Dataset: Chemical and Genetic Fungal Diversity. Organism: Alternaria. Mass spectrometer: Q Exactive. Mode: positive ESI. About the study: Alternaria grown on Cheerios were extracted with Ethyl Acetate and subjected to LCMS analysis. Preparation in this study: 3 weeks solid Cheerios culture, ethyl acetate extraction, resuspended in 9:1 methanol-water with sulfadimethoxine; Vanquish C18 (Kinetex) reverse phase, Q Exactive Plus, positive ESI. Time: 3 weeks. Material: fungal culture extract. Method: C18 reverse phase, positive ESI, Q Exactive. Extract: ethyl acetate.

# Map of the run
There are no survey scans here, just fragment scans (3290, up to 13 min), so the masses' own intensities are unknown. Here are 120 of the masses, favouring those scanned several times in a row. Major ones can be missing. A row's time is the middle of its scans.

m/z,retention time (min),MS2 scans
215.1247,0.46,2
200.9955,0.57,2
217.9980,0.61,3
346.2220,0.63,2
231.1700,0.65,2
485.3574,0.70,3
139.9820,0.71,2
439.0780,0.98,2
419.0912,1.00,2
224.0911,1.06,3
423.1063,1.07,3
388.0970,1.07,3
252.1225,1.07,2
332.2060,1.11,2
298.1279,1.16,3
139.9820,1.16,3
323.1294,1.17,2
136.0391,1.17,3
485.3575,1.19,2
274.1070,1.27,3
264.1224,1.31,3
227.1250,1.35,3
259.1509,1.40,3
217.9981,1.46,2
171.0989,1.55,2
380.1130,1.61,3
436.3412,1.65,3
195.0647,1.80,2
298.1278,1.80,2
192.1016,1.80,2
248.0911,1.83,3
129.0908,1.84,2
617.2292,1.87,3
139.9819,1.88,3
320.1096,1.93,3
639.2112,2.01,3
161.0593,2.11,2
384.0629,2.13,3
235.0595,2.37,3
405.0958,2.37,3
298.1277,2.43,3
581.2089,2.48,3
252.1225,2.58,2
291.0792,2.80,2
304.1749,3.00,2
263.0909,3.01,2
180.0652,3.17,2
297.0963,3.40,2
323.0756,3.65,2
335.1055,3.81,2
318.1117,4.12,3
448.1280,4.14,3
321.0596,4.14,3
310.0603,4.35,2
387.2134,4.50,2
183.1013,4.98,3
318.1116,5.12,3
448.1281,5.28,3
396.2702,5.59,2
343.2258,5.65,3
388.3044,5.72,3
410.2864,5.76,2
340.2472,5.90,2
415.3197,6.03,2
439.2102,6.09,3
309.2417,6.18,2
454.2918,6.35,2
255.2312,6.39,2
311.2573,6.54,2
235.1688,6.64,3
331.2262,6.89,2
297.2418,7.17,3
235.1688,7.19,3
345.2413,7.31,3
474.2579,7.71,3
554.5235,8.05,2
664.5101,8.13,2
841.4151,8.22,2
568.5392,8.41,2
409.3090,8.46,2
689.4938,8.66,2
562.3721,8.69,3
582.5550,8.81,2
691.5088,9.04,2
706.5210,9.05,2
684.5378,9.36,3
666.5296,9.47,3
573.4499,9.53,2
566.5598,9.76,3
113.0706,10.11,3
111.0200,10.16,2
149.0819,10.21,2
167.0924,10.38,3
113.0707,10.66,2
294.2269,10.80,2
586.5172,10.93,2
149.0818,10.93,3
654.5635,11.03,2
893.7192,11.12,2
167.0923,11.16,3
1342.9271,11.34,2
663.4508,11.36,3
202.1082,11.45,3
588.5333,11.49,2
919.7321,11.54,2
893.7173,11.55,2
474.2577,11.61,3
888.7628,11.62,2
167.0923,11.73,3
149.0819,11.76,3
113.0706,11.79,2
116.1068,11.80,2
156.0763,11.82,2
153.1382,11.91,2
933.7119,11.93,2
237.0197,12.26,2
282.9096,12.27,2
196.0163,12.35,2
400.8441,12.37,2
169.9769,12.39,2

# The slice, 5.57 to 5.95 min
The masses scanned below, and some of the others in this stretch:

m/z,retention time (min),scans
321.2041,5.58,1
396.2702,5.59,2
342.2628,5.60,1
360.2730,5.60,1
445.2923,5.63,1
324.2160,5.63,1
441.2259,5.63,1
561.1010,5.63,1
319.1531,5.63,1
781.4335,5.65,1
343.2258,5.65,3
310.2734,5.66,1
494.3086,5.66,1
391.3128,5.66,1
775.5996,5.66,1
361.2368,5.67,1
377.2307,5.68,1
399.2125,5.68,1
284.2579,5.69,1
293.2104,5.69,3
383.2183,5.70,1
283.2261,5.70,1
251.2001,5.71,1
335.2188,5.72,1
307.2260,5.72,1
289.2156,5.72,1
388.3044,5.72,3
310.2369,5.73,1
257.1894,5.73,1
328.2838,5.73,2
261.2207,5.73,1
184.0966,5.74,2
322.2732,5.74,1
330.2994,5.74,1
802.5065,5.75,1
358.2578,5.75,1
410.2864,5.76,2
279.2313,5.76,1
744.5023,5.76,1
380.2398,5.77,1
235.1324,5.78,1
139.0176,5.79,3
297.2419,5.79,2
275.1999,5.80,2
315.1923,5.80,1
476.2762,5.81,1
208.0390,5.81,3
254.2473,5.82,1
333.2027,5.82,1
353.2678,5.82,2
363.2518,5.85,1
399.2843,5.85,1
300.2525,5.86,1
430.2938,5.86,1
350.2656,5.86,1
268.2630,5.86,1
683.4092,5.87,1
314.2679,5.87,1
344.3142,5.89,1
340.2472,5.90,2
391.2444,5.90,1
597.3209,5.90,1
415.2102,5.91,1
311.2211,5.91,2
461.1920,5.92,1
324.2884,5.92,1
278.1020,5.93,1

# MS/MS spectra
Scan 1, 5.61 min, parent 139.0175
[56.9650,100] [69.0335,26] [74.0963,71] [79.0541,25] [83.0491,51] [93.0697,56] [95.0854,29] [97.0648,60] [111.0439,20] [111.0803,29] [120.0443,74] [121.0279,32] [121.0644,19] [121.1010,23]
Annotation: Likely calcium adduct ion: CaC4H7N2O+. A better scan would help confirm this. (p = 0.77)

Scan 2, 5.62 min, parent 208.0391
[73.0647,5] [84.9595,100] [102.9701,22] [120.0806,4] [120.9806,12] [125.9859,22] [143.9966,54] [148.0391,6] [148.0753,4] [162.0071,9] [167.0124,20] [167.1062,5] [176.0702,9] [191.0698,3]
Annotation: Likely calcium adduct ion: CaC7H10N3O2+. (p = 0.63)

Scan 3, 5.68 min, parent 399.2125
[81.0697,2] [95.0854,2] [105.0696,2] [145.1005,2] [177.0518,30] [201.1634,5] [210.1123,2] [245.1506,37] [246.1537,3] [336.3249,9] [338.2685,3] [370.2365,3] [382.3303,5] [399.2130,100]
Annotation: Likely formula C22H32O5 ([M+Na]+, ion C22H32NaO5+). (p = 0.91).
Peaks:
  81.0697 = C6H9+
  95.0854 = C7H11+
  105.0696 = C8H9+
  145.1005 = C11H13+
  177.0518 = C8H10NaO3+
  201.1634 = C15H21+ (C7H11NaO5 lost)
  245.1506 = C14H22NaO2+ (C8H10O3 lost)
  399.2130 = C22H32NaO5+ (precursor)

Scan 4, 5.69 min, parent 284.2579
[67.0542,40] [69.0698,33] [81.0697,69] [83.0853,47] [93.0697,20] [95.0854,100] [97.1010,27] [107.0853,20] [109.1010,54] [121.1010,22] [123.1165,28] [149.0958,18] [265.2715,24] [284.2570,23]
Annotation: Best ion formula, uncertain: C17H34NO2+. (p = 0.82).
Peaks:
  67.0542 = C5H7+
  69.0698 = C5H9+
  81.0697 = C6H9+
  83.0853 = C6H11+
  93.0697 = C7H9+
  95.0854 = C7H11+ (C10H23NO2 lost)
  97.1010 = C7H13+ (C10H21NO2 lost)
  107.0853 = C8H11+
  109.1010 = C8H13+ (C9H21NO2 lost)
  123.1165 = C9H15+ (C8H19NO2 lost)
  149.0958 = C10H13O+
  284.2570 = C17H34NO2+ (precursor)

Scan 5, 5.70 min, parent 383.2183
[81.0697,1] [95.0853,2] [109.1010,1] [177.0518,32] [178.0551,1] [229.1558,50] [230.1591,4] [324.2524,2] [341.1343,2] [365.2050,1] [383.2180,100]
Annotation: Likely formula C22H32O4 ([M+Na]+, ion C22H32NaO4+). (p = 0.98).
Peaks:
  177.0518 = C8H10NaO3+
  229.1558 = C14H22NaO+ (C8H10O3 lost)
  383.2180 = C22H32NaO4+ (precursor)

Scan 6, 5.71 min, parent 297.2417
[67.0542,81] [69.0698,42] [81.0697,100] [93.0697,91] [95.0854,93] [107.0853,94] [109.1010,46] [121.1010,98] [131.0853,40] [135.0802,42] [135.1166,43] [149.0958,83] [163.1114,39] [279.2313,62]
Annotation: Composition C18H33O3+; not identified further. (p = 1.00).
Peaks:
  67.0542 = C5H7+
  69.0698 = C5H9+
  81.0697 = C6H9+
  93.0697 = C7H9+
  95.0854 = C7H11+
  107.0853 = C8H11+ (C10H22O3 lost)
  109.1010 = C8H13+ (C10H20O3 lost)
  131.0853 = C10H11+
  135.0802 = C9H11O+
  135.1166 = C10H15+ (C8H18O3 lost)
  149.0958 = C10H13O+
  163.1114 = C11H15O+
  279.2313 = C18H31O2+ (H2O lost)

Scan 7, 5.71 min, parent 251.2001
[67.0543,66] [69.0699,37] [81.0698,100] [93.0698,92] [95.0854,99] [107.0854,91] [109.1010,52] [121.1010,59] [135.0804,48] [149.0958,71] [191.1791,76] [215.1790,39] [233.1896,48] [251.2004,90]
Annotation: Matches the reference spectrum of Sclareolide. Formula C16H26O2, ion [M+H]+, structure CC1(C)CCCC2(C)C1CCC1(C)OC(=O)CC12.
Peaks:
  67.0543 = C5H7+ (C11H20O2 lost)
  69.0699 = C5H9+ (C11H18O2 lost)
  81.0698 = C6H9+ (C10H18O2 lost)
  93.0698 = C7H9+ (C9H18O2 lost)
  95.0854 = C7H11+ (C9H16O2 lost)
  107.0854 = C8H11+ (C8H16O2 lost)
  109.1010 = C8H13+ (C8H14O2 lost)
  149.0958 = C10H13O+ (C6H14O lost)
  191.1791 = C14H23+ (C2H4O2 lost)
  215.1790 = C16H23+ (2 H2O lost)
  233.1896 = C16H25O+ (H2O lost)
  251.2004 = C16H27O2+ (precursor)

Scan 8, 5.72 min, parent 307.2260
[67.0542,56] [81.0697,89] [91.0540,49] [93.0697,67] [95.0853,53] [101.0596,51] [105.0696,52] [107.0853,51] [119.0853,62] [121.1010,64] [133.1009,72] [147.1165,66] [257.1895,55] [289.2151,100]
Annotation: Composition C19H31O3+; not identified further. (p = 1.00).
Peaks:
  67.0542 = C5H7+
  81.0697 = C6H9+
  91.0540 = C7H7+
  93.0697 = C7H9+
  95.0853 = C7H11+
  101.0596 = C5H9O2+
  105.0696 = C8H9+
  107.0853 = C8H11+
  119.0853 = C9H11+ (C10H20O3 lost)
  133.1009 = C10H13+ (C9H18O3 lost)
  147.1165 = C11H15+ (C8H16O3 lost)
  257.1895 = C18H25O+
  289.2151 = C19H29O2+ (H2O lost)

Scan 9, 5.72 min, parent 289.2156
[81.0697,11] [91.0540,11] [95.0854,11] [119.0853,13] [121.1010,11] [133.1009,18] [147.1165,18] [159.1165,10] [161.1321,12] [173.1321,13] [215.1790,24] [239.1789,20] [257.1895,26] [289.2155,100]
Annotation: Composition C19H29O2+; not identified further. (p = 1.00).
Peaks:
  81.0697 = C6H9+
  91.0540 = C7H7+ (C12H22O2 lost)
  95.0854 = C7H11+ (C12H18O2 lost)
  119.0853 = C9H11+ (C10H18O2 lost)
  133.1009 = C10H13+ (C9H16O2 lost)
  147.1165 = C11H15+ (C8H14O2 lost)
  159.1165 = C12H15+ (C7H14O2 lost)
  161.1321 = C12H17+ (C7H12O2 lost)
  173.1321 = C13H17+ (C6H12O2 lost)
  215.1790 = C16H23+ (C3H6O2 lost)
  239.1789 = C18H23+
  257.1895 = C18H25O+ (CH4O lost)
  289.2155 = C19H29O2+ (precursor)

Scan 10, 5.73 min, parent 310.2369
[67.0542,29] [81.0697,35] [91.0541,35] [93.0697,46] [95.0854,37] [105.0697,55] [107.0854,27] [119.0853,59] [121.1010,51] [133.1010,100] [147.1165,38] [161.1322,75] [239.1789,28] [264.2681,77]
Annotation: Composition C18H32NO3+; not identified further. (p = 1.00).
Peaks:
  67.0542 = C5H7+
  81.0697 = C6H9+
  91.0541 = C7H7+
  93.0697 = C7H9+
  95.0854 = C7H11+
  105.0697 = C8H9+
  107.0854 = C8H11+
  119.0853 = C9H11+ (C9H21NO3 lost)
  133.1010 = C10H13+ (C8H19NO3 lost)
  147.1165 = C11H15+ (C7H17NO3 lost)
  161.1322 = C12H17+ (C6H15NO3 lost)
  239.1789 = C18H23+

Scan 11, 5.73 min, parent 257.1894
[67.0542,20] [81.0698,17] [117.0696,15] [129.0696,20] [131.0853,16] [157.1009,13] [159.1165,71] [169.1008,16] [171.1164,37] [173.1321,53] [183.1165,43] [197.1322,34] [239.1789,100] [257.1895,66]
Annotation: Composition C18H25O+; not identified further. (p = 1.00).
Peaks:
  67.0542 = C5H7+ (C13H18O lost)
  81.0698 = C6H9+ (C12H16O lost)
  117.0696 = C9H9+ (C9H16O lost)
  129.0696 = C10H9+ (C8H16O lost)
  131.0853 = C10H11+ (C8H14O lost)
  157.1009 = C12H13+ (C6H12O lost)
  159.1165 = C12H15+ (C6H10O lost)
  169.1008 = C13H13+ (C5H12O lost)
  171.1164 = C13H15+ (C5H10O lost)
  173.1321 = C13H17+ (C5H8O lost)
  183.1165 = C14H15+ (C4H10O lost)
  197.1322 = C15H17+ (C3H8O lost)
  239.1789 = C18H23+ (H2O lost)
  257.1895 = C18H25O+ (precursor)

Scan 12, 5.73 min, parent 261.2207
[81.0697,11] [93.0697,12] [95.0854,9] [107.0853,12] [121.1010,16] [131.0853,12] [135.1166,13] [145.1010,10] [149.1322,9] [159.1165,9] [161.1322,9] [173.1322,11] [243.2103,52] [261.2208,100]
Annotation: Composition C18H29O+; not identified further. (p = 1.00).
Peaks:
  81.0697 = C6H9+ (C12H20O lost)
  93.0697 = C7H9+ (C11H20O lost)
  95.0854 = C7H11+ (C11H18O lost)
  107.0853 = C8H11+ (C10H18O lost)
  131.0853 = C10H11+ (C8H18O lost)
  135.1166 = C10H15+ (C8H14O lost)
  145.1010 = C11H13+ (C7H16O lost)
  149.1322 = C11H17+ (C7H12O lost)
  159.1165 = C12H15+ (C6H14O lost)
  161.1322 = C12H17+ (C6H12O lost)
  173.1322 = C13H17+ (C5H12O lost)
  243.2103 = C18H27+ (H2O lost)
  261.2208 = C18H29O+ (precursor)

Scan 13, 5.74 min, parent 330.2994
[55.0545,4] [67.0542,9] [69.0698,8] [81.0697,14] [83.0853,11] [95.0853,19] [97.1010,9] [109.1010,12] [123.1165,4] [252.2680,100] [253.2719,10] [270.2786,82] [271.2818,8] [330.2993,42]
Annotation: Composition C19H40NO3+; not identified further. (p = 1.00).
Peaks:
  67.0542 = C5H7+
  69.0698 = C5H9+
  81.0697 = C6H9+
  83.0853 = C6H11+
  95.0853 = C7H11+
  97.1010 = C7H13+
  109.1010 = C8H13+
  123.1165 = C9H15+
  252.2680 = C17H34N+ (C2H6O3 lost)
  270.2786 = C17H36NO+ (C2H4O2 lost)
  330.2993 = C19H40NO3+ (precursor)

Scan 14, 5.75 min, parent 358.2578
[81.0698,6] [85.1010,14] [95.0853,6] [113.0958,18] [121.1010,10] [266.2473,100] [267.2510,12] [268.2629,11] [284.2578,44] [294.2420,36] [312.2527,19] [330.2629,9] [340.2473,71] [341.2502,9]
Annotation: Likely formula C19H35NO5 ([M+H]+, ion C19H36NO5+). (p = 0.99).
Peaks:
  81.0698 = C6H9+
  85.1010 = C6H13+
  95.0853 = C7H11+
  113.0958 = C7H13O+
  266.2473 = C17H32NO+ (C2H4O4 lost)
  268.2629 = C17H34NO+ (C2H2O4 lost)
  284.2578 = C17H34NO2+ (C2H2O3 lost)
  294.2420 = C18H32NO2+ (CH2O2 + H2O lost)
  312.2527 = C18H34NO3+ (CH2O2 lost)
  330.2629 = C18H36NO4+ (CO lost)
  340.2473 = C19H34NO4+ (H2O lost)

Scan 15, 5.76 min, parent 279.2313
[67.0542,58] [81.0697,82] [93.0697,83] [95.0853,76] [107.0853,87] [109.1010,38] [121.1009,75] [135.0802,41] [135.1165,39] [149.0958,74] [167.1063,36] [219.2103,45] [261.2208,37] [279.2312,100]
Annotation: Composition C18H31O2+; not identified further. (p = 1.00). Likely class: Fatty Acyls.
Peaks:
  67.0542 = C5H7+
  81.0697 = C6H9+ (C12H22O2 lost)
  93.0697 = C7H9+ (C11H22O2 lost)
  95.0853 = C7H11+ (C11H20O2 lost)
  107.0853 = C8H11+ (C10H20O2 lost)
  109.1010 = C8H13+ (C10H18O2 lost)
  135.0802 = C9H11O+ (C9H20O lost)
  135.1165 = C10H15+ (C8H16O2 lost)
  149.0958 = C10H13O+ (C8H18O lost)
  167.1063 = C10H15O2+ (C8H16 lost)
  219.2103 = C16H27+ (C2H4O2 lost)
  261.2208 = C18H29O+ (H2O lost)
  279.2312 = C18H31O2+ (precursor)

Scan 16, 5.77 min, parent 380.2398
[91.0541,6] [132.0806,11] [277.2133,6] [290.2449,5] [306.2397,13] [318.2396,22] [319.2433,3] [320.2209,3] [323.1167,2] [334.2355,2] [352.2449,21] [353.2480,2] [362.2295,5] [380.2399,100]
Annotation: Comes out with scan 14, and the two masses fit one molecule, C19H35NO5, as [M+H]+ there and [M+Na]+ here. The ion is then C19H35NNaO5+.
Peaks:
  91.0541 = C7H7+
  132.0806 = C9H10N+
  277.2133 = C16H30NaO2+ (C3H5NO3 lost)
  290.2449 = C17H33NNaO+ (C2H2O4 lost)
  306.2397 = C17H33NNaO2+ (C2H2O3 lost)
  318.2396 = C18H33NNaO2+ (CH2O3 lost)
  320.2209 = C19H30NO3+
  334.2355 = C18H33NNaO3+ (CH2O2 lost)
  352.2449 = C18H35NNaO4+ (CO lost)
  362.2295 = C19H33NNaO4+ (H2O lost)
  380.2399 = C19H35NNaO5+ (precursor)

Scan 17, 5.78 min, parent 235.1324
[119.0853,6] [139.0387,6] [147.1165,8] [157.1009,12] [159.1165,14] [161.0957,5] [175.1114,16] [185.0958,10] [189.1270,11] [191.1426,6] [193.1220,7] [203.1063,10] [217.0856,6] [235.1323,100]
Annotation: Composition C14H19O3+; not identified further. (p = 1.00). Likely class: Pyrans.
Peaks:
  119.0853 = C9H11+ (C5H8O3 lost)
  139.0387 = C7H7O3+ (C7H12 lost)
  147.1165 = C11H15+ (C3H4O3 lost)
  157.1009 = C12H13+ (C2H6O3 lost)
  159.1165 = C12H15+ (C2H4O3 lost)
  161.0957 = C11H13O+ (C3H6O2 lost)
  175.1114 = C12H15O+ (C2H4O2 lost)
  185.0958 = C13H13O+
  189.1270 = C13H17O+ (CH2O2 lost)
  191.1426 = C13H19O+ (CO2 lost)
  193.1220 = C12H17O2+ (C2H2O lost)
  203.1063 = C13H15O2+ (CH4O lost)
  235.1323 = C14H19O3+ (precursor)

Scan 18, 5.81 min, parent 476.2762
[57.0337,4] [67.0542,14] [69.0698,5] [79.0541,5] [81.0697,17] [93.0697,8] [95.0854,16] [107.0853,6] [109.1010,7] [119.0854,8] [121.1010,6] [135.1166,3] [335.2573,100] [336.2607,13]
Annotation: lysophosphatidylethanolamine; LPE 18:3; C23H42NO7P; [M+H]+.
Peaks:
  67.0542 = C5H7+
  69.0698 = C5H9+
  79.0541 = C6H7+
  81.0697 = C6H9+
  93.0697 = C7H9+
  95.0854 = C7H11+
  107.0853 = C8H11+
  109.1010 = C8H13+
  119.0854 = C9H11+
  335.2573 = C21H35O3+ (C2H8NO4P lost)

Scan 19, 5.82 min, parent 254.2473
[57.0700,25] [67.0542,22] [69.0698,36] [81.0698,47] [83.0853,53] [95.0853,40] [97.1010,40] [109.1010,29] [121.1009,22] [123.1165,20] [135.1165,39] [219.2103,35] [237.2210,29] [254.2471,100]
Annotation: Likely formula C16H31NO ([M+H]+, ion C16H32NO+). (p = 0.75).
Peaks:
  57.0700 = C4H9+ (C12H23NO lost)
  67.0542 = C5H7+ (C11H25NO lost)
  69.0698 = C5H9+ (C11H23NO lost)
  81.0698 = C6H9+ (C10H23NO lost)
  83.0853 = C6H11+ (C10H21NO lost)
  95.0853 = C7H11+ (C9H21NO lost)
  97.1010 = C7H13+ (C9H19NO lost)
  109.1010 = C8H13+ (C8H19NO lost)
  123.1165 = C9H15+ (C7H17NO lost)
  135.1165 = C10H15+
  219.2103 = C16H27+ (H2O + NH3 lost)
  237.2210 = C16H29O+ (NH3 lost)
  254.2471 = C16H32NO+ (precursor)

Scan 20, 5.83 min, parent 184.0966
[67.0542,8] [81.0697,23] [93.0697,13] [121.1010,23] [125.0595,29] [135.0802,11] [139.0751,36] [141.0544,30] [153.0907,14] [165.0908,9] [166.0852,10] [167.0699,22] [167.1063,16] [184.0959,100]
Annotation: Likely formula C9H13NO3 ([M+H]+, ion C9H14NO3+). (p = 0.90).
Peaks:
  67.0542 = C5H7+ (C4H7NO3 lost)
  81.0697 = C6H9+ (C3H5NO3 lost)
  93.0697 = C7H9+ (C2H5NO3 lost)
  125.0595 = C7H9O2+ (C2H5NO lost)
  139.0751 = C8H11O2+ (CH3NO lost)
  141.0544 = C7H9O3+ (C2H5N lost)
  166.0852 = C9H12NO2+ (H2O lost)
  167.0699 = C9H11O3+ (NH3 lost)
  184.0959 = C9H14NO3+ (precursor)
Possible structures for C9H13NO3 [M+H]+ (probability):
  3-Aipta, CC(=O)C1=C(O)C(C(C)C)NC1=O (19%)
  something else (81%)

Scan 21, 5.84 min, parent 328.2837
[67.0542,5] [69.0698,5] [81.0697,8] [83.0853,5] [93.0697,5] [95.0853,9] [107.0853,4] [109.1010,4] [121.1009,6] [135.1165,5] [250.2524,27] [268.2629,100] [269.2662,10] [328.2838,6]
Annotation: Likely formula C19H37NO3 ([M+H]+, ion C19H38NO3+). (p = 0.82).
Peaks:
  67.0542 = C5H7+
  69.0698 = C5H9+
  81.0697 = C6H9+
  83.0853 = C6H11+
  93.0697 = C7H9+
  95.0853 = C7H11+
  107.0853 = C8H11+
  109.1010 = C8H13+
  135.1165 = C10H15+
  250.2524 = C17H32N+ (C2H6O3 lost)
  268.2629 = C17H34NO+ (C2H4O2 lost)
  328.2838 = C19H38NO3+ (precursor)

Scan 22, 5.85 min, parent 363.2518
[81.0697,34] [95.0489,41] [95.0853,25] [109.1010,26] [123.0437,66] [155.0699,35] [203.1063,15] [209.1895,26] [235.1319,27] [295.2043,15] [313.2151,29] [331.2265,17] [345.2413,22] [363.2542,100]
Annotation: Composition C22H35O4+; not identified further. (p = 1.00). Likely class: Prenol lipids.
Peaks:
  81.0697 = C6H9+
  95.0489 = C6H7O+
  95.0853 = C7H11+
  109.1010 = C8H13+
  123.0437 = C7H7O2+
  155.0699 = C8H11O3+
  203.1063 = C13H15O2+ (C9H20O2 lost)
  209.1895 = C14H25O+ (C8H10O3 lost)
  235.1319 = C14H19O3+ (C8H16O lost)
  295.2043 = C21H27O+
  313.2151 = C21H29O2+
  331.2265 = C21H31O3+ (CH4O lost)
  345.2413 = C22H33O3+ (H2O lost)
  363.2542 = C22H35O4+ (precursor)

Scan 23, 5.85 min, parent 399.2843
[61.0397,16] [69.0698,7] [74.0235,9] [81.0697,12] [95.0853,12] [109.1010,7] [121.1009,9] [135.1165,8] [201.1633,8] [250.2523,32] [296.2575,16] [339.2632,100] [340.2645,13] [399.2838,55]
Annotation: Best ion formula, uncertain: C21H39N2O5+. (p = 0.63).
Peaks:
  69.0698 = C5H9+
  74.0235 = C2H4NO2+
  81.0697 = C6H9+
  95.0853 = C7H11+
  109.1010 = C8H13+
  135.1165 = C10H15+
  201.1633 = C15H21+
  250.2523 = C17H32N+ (C4H7NO5 lost)
  296.2575 = C18H34NO2+ (C3H5NO3 lost)
  339.2632 = C19H35N2O3+ (C2H4O2 lost)
  399.2838 = C21H39N2O5+ (precursor)

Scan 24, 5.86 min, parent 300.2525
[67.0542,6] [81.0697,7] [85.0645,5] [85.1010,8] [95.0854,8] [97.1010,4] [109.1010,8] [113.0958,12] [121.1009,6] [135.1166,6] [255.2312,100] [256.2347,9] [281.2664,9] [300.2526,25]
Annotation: Composition C17H34NO3+; not identified further. (p = 0.98).
Peaks:
  67.0542 = C5H7+
  81.0697 = C6H9+
  85.0645 = C5H9O+
  85.1010 = C6H13+
  95.0854 = C7H11+
  97.1010 = C7H13+
  109.1010 = C8H13+ (C9H21NO3 lost)
  113.0958 = C7H13O+ (C10H21NO2 lost)
  135.1166 = C10H15+
  255.2312 = C16H31O2+ (CH3NO lost)
  300.2526 = C17H34NO3+ (precursor)

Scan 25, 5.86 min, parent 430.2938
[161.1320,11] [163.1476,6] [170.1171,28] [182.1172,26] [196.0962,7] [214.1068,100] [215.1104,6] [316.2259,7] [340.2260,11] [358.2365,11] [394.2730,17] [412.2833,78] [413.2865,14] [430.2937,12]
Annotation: C26H39NO4, [M+H]+, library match (level 2). SMILES CCC(C)c1c(O)c(C(=O)C2C3C(C)CC(C)CC3C=CC2C2(C)OC2C)c(O)n1C.
Peaks:
  161.1320 = C12H17+
  163.1476 = C12H19+
  170.1171 = C9H16NO2+ from *c1c(O)c(C(C)CC)n(C)c1O
  182.1172 = C10H16NO2+
  196.0962 = C10H14NO3+ from *C(=O)c1c(O)c(C(C)CC)n(C)c1O
  214.1068 = C10H16NO4+
  316.2259 = C20H30NO2+ (C6H10O2 lost)
  340.2260 = C22H30NO2+ (C4H10O2 lost)
  358.2365 = C22H32NO3+ from *C1C=CC2CC(C)CC(C)C2C1C(=O)c1c(O)c(C(C)CC)n(C)c1O
  394.2730 = C26H36NO2+ (2 H2O lost)
  412.2833 = C26H38NO3+ (H2O lost)
  430.2937 = C26H40NO4+ (precursor)

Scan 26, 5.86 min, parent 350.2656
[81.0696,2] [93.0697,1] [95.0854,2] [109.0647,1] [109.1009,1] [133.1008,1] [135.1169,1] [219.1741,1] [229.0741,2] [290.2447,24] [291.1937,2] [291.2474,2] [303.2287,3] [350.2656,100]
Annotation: Best ion formula, uncertain: C19H37NNaO3+. (p = 0.63).
Peaks:
  81.0696 = C6H9+
  93.0697 = C7H9+
  95.0854 = C7H11+
  109.0647 = C7H9O+
  109.1009 = C8H13+
  133.1008 = C10H13+
  135.1169 = C10H15+
  290.2447 = C17H33NNaO+ (C2H4O2 lost)
  303.2287 = C18H32NaO2+ (CH5NO lost)
  350.2656 = C19H37NNaO3+ (precursor)

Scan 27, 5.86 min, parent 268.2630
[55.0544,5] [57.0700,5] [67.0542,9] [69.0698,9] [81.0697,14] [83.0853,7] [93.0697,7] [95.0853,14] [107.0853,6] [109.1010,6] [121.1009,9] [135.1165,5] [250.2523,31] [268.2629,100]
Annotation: Composition C17H34NO+; not identified further. (p = 1.00).
Peaks:
  55.0544 = C4H7+
  57.0700 = C4H9+
  67.0542 = C5H7+
  69.0698 = C5H9+ (C12H25NO lost)
  81.0697 = C6H9+ (C11H25NO lost)
  83.0853 = C6H11+ (C11H23NO lost)
  93.0697 = C7H9+
  95.0853 = C7H11+ (C10H23NO lost)
  107.0853 = C8H11+
  109.1010 = C8H13+ (C9H21NO lost)
  135.1165 = C10H15+
  250.2523 = C17H32N+ (H2O lost)
  268.2629 = C17H34NO+ (precursor)

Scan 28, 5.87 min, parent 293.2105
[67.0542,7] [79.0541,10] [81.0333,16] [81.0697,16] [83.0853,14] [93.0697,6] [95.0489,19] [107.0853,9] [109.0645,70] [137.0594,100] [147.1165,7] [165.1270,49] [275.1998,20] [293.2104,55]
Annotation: Composition C18H29O3+; not identified further. (p = 0.99).
Peaks:
  67.0542 = C5H7+
  79.0541 = C6H7+
  81.0333 = C5H5O+
  81.0697 = C6H9+
  83.0853 = C6H11+
  93.0697 = C7H9+
  95.0489 = C6H7O+ (C12H22O2 lost)
  107.0853 = C8H11+ (C10H18O3 lost)
  109.0645 = C7H9O+ (C11H20O2 lost)
  137.0594 = C8H9O2+ (C10H20O lost)
  147.1165 = C11H15+ (C7H14O3 lost)
  165.1270 = C11H17O+ (C7H12O2 lost)
  275.1998 = C18H27O2+ (H2O lost)
  293.2104 = C18H29O3+ (precursor)

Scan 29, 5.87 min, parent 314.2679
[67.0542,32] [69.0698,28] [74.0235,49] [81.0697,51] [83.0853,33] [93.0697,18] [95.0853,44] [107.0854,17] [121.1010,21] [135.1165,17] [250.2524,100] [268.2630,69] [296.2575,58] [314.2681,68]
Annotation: Composition C18H36NO3+; not identified further. (p = 1.00).
Peaks:
  67.0542 = C5H7+
  69.0698 = C5H9+
  74.0235 = C2H4NO2+
  81.0697 = C6H9+
  83.0853 = C6H11+
  93.0697 = C7H9+
  95.0853 = C7H11+
  107.0854 = C8H11+
  135.1165 = C10H15+
  250.2524 = C17H32N+ (CH2O2 + H2O lost)
  268.2630 = C17H34NO+ (CH2O2 lost)
  296.2575 = C18H34NO2+ (H2O lost)
  314.2681 = C18H36NO3+ (precursor)

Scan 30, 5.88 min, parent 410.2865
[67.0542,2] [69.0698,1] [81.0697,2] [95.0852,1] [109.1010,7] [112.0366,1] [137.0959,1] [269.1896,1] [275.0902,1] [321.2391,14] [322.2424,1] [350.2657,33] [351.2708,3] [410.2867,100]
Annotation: Best ion formula, uncertain: C21H41NNaO5+. (p = 0.82).
Peaks:
  67.0542 = C5H7+
  81.0697 = C6H9+
  109.1010 = C8H13+
  137.0959 = C9H13O+
  321.2391 = C18H34NaO3+ (C3H7NO2 lost)
  350.2657 = C19H37NNaO3+ (C2H4O2 lost)
  410.2867 = C21H41NNaO5+ (precursor)

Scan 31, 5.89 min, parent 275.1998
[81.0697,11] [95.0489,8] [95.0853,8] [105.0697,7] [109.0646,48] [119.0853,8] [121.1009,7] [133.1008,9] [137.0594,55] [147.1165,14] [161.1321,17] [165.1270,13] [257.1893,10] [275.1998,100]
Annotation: Composition C18H27O2+; not identified further. Possibly formed in the source. (p = 1.00).
Peaks:
  81.0697 = C6H9+ (C12H18O2 lost)
  95.0489 = C6H7O+ (C12H20O lost)
  95.0853 = C7H11+ (C11H16O2 lost)
  105.0697 = C8H9+ (C10H18O2 lost)
  109.0646 = C7H9O+ (C11H18O lost)
  119.0853 = C9H11+ (C9H16O2 lost)
  133.1008 = C10H13+ (C8H14O2 lost)
  137.0594 = C8H9O2+ (C10H18 lost)
  147.1165 = C11H15+ (C7H12O2 lost)
  161.1321 = C12H17+ (C6H10O2 lost)
  165.1270 = C11H17O+ (C7H10O lost)
  257.1893 = C18H25O+ (H2O lost)
  275.1998 = C18H27O2+ (precursor)

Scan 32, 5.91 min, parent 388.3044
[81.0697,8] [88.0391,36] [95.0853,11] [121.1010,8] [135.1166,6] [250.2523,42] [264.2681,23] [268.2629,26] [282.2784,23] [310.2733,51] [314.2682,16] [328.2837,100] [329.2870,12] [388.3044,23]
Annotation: Likely formula C21H41NO5 ([M+H]+, ion C21H42NO5+). (p = 0.76).
Peaks:
  81.0697 = C6H9+
  88.0391 = C3H6NO2+
  95.0853 = C7H11+
  135.1166 = C10H15+
  250.2523 = C17H32N+ (C4H10O5 lost)
  264.2681 = C18H34N+ (C3H8O5 lost)
  268.2629 = C17H34NO+ (C4H8O4 lost)
  282.2784 = C18H36NO+ (C3H6O4 lost)
  310.2733 = C19H36NO2+ (C2H6O3 lost)
  314.2682 = C18H36NO3+ (C3H6O2 lost)
  328.2837 = C19H38NO3+ (C2H4O2 lost)
  388.3044 = C21H42NO5+ (precursor)

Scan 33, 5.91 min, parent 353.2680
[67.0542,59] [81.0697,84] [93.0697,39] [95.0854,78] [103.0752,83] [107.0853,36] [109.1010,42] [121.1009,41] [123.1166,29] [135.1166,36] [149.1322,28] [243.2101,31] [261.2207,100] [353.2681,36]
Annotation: [M+H]+ of MG 18:3, C21H36O4. (p = 0.93).
Peaks:
  67.0542 = C5H7+
  81.0697 = C6H9+
  93.0697 = C7H9+
  95.0854 = C7H11+
  103.0752 = C5H11O2+
  107.0853 = C8H11+
  109.1010 = C8H13+
  123.1166 = C9H15+
  135.1166 = C10H15+
  149.1322 = C11H17+
  243.2101 = C18H27+
  261.2207 = C18H29O+ (C3H8O3 lost)
  353.2681 = C21H37O4+ (precursor)

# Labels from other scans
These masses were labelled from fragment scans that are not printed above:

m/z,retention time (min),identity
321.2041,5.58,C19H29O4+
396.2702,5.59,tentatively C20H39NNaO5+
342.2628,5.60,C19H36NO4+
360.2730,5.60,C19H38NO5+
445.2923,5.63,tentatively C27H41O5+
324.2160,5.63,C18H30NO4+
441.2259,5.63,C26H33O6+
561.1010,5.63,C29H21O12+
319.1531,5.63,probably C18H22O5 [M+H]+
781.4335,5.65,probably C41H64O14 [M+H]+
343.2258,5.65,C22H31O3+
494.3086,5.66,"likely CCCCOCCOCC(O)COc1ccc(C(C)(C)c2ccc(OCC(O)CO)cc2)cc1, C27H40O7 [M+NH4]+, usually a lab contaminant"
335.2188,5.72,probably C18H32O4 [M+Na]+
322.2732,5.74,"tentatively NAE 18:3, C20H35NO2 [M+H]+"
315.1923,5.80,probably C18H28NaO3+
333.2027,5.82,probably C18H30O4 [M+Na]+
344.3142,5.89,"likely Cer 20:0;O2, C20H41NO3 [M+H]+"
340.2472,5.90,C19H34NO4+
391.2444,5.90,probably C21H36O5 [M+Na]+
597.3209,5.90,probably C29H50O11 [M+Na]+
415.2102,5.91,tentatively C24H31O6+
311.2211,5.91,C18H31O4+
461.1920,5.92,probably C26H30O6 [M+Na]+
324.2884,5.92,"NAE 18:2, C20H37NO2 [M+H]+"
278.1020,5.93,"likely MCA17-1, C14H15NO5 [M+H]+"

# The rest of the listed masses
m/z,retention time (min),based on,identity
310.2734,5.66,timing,probably [M+H-H2O]+ of the molecule that gives 328.2838 (C19H37NO3)
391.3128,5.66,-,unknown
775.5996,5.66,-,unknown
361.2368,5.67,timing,probably [M+H]+ of the molecule that gives 383.2183 (C22H32O4)
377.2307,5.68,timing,probably [M+H]+ of the molecule that gives 399.2125 (C22H32O5)
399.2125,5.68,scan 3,probably C22H32O5 [M+Na]+
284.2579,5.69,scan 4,tentatively C17H34NO2+
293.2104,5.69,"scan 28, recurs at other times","C18H29O3+ (perhaps background, or a peak's tail)"
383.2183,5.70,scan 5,probably C22H32O4 [M+Na]+
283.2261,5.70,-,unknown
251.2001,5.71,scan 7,"putatively Sclareolide, C16H26O2 [M+H]+"
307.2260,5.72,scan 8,C19H31O3+
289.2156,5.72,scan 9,C19H29O2+
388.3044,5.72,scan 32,probably C21H41NO5 [M+H]+
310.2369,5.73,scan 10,C18H32NO3+
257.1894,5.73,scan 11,C18H25O+
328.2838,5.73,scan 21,probably C19H37NO3 [M+H]+
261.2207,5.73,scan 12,C18H29O+
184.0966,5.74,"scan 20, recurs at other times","probably C9H13NO3 [M+H]+ (perhaps background, or a peak's tail)"
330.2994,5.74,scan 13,C19H40NO3+
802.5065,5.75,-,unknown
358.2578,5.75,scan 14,probably C19H35NO5 [M+H]+
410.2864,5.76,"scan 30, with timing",probably [M+Na]+ of the molecule that gives 388.3044 (C21H41NO5)
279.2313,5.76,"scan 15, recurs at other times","C18H31O2+ (perhaps background, or a peak's tail)"
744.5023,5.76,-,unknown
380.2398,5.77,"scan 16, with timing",probably [M+Na]+ of the molecule that gives 358.2578 (C19H35NO5)
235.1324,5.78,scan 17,C14H19O3+
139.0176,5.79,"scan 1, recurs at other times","probably a calcium adduct ion (perhaps background, or a peak's tail)"
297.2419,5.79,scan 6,C18H33O3+
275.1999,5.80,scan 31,C18H27O2+
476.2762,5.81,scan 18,"LPE 18:3, C23H42NO7P [M+H]+"
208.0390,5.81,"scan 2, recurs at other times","probably a calcium adduct ion (perhaps background, or a peak's tail)"
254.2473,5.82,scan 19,probably C16H31NO [M+H]+
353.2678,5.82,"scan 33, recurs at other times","MG 18:3, C21H36O4 [M+H]+ (perhaps background, or a peak's tail)"
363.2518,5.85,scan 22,C22H35O4+
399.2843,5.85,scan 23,tentatively C21H39N2O5+
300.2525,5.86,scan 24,C17H34NO3+
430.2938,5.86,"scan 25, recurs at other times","putatively CCC(C)c1c(O)c(C(=O)C2C3C(C)CC(C)CC3C=CC2C2(C)OC2C)c(O)n1C, C26H39NO4 [M+H]+ (perhaps background, or a peak's tail)"
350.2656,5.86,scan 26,tentatively C19H37NNaO3+
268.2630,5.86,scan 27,C17H34NO+
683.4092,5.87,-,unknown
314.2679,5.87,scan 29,C18H36NO3+

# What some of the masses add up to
- At 5.68 min, 2 masses probably come from one molecule, C22H32O5: 399.2125 [M+Na]+ and 377.2307 [M+H]+.
- At 5.70 min, 2 masses probably come from one molecule, C22H32O4: 383.2183 [M+Na]+ and 361.2368 [M+H]+.
- At 5.72 min, 2 masses probably come from one molecule, C21H41NO5: 388.3044 [M+H]+ and 410.2864 [M+Na]+.
- At 5.73 min, 2 masses probably come from one molecule, C19H37NO3: 328.2838 [M+H]+ and 310.2734 [M+H-H2O]+.
- At 5.75 min, 2 masses probably come from one molecule, C19H35NO5: 358.2578 [M+H]+ and 380.2398 [M+Na]+.